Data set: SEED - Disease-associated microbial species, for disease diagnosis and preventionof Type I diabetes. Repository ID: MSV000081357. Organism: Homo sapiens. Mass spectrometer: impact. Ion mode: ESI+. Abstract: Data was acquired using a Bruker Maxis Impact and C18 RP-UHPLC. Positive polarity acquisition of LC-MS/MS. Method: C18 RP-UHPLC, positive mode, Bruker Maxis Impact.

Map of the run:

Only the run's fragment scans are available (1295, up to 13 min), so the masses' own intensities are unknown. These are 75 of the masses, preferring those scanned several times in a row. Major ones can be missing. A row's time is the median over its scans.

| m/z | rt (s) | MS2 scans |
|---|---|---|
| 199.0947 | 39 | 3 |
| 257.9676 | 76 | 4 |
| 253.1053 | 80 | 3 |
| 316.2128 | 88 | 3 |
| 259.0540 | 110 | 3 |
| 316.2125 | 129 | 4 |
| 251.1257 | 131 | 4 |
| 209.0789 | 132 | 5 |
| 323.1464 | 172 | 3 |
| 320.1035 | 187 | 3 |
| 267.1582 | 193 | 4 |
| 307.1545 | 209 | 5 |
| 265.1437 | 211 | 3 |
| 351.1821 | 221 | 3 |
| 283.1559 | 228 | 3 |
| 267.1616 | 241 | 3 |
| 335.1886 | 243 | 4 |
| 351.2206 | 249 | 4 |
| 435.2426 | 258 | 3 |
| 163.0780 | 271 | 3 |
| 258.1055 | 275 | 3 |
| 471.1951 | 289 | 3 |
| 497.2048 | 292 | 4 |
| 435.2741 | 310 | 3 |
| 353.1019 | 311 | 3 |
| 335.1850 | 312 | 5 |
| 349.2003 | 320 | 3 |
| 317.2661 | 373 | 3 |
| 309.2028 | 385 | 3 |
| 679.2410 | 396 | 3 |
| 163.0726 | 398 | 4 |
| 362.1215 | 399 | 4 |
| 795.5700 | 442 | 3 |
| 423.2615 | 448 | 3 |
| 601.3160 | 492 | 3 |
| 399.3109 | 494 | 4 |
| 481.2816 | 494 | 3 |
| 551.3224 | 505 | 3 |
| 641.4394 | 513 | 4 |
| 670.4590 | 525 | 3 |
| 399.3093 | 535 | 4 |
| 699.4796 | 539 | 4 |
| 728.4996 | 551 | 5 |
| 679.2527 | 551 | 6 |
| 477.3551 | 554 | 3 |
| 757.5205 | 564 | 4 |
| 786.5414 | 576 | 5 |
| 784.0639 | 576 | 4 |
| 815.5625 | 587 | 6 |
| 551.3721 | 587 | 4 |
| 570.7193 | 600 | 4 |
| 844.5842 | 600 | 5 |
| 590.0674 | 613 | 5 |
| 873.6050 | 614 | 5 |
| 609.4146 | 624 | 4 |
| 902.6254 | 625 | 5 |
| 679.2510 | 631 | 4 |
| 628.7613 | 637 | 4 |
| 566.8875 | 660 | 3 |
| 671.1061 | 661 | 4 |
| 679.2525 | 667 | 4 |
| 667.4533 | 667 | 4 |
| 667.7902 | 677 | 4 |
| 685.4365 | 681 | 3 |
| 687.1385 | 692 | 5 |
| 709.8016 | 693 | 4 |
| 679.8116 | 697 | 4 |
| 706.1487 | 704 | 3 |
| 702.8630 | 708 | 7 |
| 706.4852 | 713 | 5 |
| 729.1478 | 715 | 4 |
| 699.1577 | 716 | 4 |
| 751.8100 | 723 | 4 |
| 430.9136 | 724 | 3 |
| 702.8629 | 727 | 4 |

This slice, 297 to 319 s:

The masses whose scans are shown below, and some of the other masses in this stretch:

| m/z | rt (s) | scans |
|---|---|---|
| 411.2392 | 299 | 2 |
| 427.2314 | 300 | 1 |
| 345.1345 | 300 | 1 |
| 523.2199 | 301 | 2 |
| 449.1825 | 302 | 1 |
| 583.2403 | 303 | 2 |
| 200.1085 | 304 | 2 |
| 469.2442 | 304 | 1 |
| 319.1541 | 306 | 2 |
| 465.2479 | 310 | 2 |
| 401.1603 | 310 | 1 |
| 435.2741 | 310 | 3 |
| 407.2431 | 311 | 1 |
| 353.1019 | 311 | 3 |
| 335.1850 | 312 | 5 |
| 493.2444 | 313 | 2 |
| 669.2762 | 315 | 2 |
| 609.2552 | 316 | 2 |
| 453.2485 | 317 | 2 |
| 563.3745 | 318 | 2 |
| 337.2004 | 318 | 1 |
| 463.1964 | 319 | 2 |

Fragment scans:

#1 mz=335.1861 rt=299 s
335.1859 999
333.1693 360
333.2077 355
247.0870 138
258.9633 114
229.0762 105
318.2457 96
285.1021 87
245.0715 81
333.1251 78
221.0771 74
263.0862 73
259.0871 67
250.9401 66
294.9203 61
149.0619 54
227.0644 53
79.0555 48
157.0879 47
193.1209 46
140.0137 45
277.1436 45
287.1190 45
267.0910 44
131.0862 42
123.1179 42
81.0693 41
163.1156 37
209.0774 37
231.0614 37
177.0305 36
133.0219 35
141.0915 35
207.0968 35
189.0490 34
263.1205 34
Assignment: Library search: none. No formula scored well. Fragments with one fitting formula: 123.1179 C9H15+, 79.0555 C6H7+.

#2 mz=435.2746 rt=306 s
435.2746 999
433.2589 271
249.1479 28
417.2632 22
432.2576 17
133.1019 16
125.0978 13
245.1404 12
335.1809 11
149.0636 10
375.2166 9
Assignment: Ion formula probably C23H40NaO6+. This ion alone may not settle the call.

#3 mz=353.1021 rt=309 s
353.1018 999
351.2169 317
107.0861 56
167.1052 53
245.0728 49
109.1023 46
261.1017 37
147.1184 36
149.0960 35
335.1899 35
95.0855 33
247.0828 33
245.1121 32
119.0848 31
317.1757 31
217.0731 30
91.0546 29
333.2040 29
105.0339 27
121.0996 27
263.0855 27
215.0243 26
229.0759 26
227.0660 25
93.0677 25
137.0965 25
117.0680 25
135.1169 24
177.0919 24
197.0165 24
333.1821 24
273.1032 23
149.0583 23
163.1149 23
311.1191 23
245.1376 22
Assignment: Ion formula probably C18H18NaO6+. This ion alone may not settle the call.

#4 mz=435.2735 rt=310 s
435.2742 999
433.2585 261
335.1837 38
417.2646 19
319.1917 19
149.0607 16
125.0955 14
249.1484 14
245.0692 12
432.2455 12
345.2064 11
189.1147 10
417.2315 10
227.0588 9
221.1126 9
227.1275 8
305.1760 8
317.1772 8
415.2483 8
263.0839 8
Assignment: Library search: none. Candidate ion formulas, none certain: C20H39N2O8+, score 0.08.

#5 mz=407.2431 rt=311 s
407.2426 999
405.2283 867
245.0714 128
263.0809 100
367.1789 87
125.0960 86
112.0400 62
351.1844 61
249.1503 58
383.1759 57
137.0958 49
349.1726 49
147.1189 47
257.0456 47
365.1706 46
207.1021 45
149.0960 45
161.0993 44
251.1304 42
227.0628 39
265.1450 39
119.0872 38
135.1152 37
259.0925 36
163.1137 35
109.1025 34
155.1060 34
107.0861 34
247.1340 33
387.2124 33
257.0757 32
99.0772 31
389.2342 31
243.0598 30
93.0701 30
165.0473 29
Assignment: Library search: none. Candidate ion formulas, none certain: C24H31N4O2+, score 0.13. Fragments with one fitting formula: 112.0400 C5H6NO2+.

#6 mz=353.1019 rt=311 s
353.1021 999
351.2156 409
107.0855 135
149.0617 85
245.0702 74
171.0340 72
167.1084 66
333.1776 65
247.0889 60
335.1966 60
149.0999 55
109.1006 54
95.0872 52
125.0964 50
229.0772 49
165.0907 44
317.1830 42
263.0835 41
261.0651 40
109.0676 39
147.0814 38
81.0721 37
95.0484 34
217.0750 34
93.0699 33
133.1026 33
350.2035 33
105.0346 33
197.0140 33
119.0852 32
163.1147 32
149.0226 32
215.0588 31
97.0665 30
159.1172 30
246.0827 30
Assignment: Ion formula probably C18H18NaO6+. This ion alone may not settle the call.

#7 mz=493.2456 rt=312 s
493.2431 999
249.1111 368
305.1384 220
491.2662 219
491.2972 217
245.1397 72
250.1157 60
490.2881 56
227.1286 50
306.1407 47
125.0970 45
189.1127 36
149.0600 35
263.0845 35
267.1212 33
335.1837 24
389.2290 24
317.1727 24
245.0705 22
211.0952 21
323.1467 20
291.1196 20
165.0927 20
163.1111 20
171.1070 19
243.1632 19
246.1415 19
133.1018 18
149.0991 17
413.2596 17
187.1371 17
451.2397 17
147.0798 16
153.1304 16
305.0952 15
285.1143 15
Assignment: Ion formula probably C24H38NaO9+. A better scan would help confirm this.
Peak formulas, by exact mass: 125.0970: C8H13O+ | 133.1018: C10H13+ | 149.0600: C9H9O2+ | 165.0927: C10H13O2+ | 189.1127: C9H17O4+ | 227.1286: C12H19O4+ | 245.1397: C12H21O5+ | 493.2431: precursor

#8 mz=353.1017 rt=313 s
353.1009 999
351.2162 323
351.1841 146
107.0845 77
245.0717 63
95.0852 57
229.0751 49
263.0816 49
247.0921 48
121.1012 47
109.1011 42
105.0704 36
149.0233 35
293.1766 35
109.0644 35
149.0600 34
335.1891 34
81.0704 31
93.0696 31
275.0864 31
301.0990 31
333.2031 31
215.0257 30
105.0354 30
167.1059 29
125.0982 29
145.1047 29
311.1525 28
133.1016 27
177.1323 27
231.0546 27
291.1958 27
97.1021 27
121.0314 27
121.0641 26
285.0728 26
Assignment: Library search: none. No formula scored well. Fragments with one fitting formula: 125.0982 C8H13O+, 97.1021 C7H13+.

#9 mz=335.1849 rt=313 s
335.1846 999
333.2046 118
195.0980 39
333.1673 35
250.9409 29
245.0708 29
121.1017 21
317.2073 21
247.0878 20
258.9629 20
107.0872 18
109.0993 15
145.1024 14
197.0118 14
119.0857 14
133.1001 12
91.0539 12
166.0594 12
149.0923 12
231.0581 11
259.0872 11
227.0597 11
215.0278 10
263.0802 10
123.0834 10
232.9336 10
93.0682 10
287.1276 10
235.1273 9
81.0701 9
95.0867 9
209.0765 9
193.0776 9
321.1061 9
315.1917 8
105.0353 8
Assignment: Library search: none. No formula scored well. Fragments with one fitting formula: 107.0872 C8H11+, 95.0867 C7H11+.

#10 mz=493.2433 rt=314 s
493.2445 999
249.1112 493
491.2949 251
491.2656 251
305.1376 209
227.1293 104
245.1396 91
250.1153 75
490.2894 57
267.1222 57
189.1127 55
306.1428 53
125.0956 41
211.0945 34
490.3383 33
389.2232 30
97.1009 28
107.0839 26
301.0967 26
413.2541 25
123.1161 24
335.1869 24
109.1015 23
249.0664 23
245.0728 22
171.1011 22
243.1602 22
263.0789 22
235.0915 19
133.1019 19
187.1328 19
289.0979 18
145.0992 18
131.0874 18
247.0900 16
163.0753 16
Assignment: Ion formula probably C24H38NaO9+. A better scan would help confirm this.
Peak formulas, by exact mass: 97.1009: C7H13+ | 109.1015: C8H13+ | 189.1127: C9H17O4+ | 227.1293: C12H19O4+ | 243.1602: C13H23O4+ | 245.1396: C12H21O5+ | 263.0789: C10H15O8+ | 493.2445: precursor

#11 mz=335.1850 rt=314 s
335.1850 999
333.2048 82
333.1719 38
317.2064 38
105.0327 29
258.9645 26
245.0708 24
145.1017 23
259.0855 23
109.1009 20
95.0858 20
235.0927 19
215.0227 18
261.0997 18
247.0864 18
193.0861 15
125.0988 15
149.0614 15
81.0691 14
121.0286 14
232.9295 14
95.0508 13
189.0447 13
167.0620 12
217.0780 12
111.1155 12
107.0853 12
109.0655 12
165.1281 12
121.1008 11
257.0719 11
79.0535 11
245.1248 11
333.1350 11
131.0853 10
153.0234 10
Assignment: Ion formula probably C17H28NaO5+. This ion alone may not settle the call.

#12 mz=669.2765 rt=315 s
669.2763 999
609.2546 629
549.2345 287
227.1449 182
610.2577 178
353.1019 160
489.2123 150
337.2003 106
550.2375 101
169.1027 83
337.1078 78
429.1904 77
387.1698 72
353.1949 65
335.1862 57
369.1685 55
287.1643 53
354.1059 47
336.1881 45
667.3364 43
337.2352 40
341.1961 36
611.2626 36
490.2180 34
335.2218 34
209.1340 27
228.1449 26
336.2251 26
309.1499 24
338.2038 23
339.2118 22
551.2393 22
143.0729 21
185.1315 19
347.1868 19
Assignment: Ion formula probably C30H46NaO15+.
Peak formulas, by exact mass: 169.1027: C13H13+ | 209.1340: C16H17+ | 227.1449: C16H19O+ | 369.1685: C20H26NaO5+ | 387.1698: C18H27O9+ | 429.1904: C22H30NaO7+ | 489.2123: C24H34NaO9+ | 669.2763: precursor

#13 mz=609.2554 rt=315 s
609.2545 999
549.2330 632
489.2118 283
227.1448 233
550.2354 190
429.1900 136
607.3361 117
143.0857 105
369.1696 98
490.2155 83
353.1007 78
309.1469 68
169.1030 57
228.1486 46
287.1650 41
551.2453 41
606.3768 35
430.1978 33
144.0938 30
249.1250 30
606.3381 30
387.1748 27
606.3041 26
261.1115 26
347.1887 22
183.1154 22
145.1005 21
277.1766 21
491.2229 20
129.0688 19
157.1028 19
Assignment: Ion C28H42NaO13+, likely [M+Na]+ of C28H42O13; structure open. A better scan would help confirm this.
Peak formulas, by exact mass: 143.0857: C11H11+ | 169.1030: C13H13+ | 227.1448: C16H19O+ | 369.1696: C20H26NaO5+ | 387.1748: C20H28NaO6+ | 429.1900: C22H30NaO7+ | 609.2545: precursor

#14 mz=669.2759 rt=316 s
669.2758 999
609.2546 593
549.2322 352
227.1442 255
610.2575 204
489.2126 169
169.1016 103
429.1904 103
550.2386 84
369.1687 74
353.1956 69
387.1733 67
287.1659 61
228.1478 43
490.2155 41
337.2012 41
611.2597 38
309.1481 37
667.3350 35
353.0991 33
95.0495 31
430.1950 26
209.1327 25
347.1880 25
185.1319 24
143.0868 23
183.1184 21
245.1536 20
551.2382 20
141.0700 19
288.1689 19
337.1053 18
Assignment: Ion C30H46NaO15+, likely [M+Na]+ of C30H46O15; structure open. A better scan would help confirm this.
Peak formulas, by exact mass: 95.0495: C6H7O+ | 169.1016: C13H13+ | 227.1442: C16H19O+ | 287.1659: C18H23O3+ | 347.1880: C20H27O5+ | 369.1687: C20H26NaO5+ | 429.1904: C22H30NaO7+ | 489.2126: C24H34NaO9+ | 669.2758: precursor

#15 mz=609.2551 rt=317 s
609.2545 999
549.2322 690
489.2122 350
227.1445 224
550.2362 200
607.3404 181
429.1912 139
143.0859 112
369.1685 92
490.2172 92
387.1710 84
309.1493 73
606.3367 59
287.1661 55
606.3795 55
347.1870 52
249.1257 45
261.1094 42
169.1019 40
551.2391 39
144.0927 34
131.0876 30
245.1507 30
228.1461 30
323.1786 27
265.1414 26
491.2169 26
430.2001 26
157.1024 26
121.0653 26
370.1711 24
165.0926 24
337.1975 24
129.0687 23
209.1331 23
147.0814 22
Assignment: Ion C28H42NaO13+, likely [M+Na]+ of C28H42O13; structure open. A better scan would help confirm this.
Peak formulas, by exact mass: 131.0876: C10H11+ | 143.0859: C11H11+ | 169.1019: C13H13+ | 227.1445: C16H19O+ | 245.1507: C14H22NaO2+ | 287.1661: C18H23O3+ | 369.1685: C20H26NaO5+ | 429.1912: C22H30NaO7+ | 549.2322: C26H38NaO11+ | 609.2545: precursor

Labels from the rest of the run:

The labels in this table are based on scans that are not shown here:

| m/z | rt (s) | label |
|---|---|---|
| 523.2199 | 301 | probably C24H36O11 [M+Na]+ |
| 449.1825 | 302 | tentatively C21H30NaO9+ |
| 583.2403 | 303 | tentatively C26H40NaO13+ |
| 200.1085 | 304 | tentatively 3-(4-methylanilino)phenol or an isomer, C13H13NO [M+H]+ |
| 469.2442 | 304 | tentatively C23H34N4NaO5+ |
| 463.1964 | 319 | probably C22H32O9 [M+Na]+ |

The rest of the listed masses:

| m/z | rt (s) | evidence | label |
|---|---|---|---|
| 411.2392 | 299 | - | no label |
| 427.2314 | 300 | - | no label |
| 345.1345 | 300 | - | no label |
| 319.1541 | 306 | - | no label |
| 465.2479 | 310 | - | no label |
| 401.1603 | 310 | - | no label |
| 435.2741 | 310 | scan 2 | tentatively C23H40NaO6+ |
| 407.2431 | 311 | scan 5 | no label |
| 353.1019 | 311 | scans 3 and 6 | tentatively C18H18NaO6+ |
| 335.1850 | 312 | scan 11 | tentatively C17H28NaO5+ |
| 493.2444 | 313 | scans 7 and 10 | tentatively C24H38NaO9+ |
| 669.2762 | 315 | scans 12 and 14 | probably C30H46O15 [M+Na]+ |
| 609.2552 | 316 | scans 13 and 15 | probably C28H42O13 [M+Na]+ |
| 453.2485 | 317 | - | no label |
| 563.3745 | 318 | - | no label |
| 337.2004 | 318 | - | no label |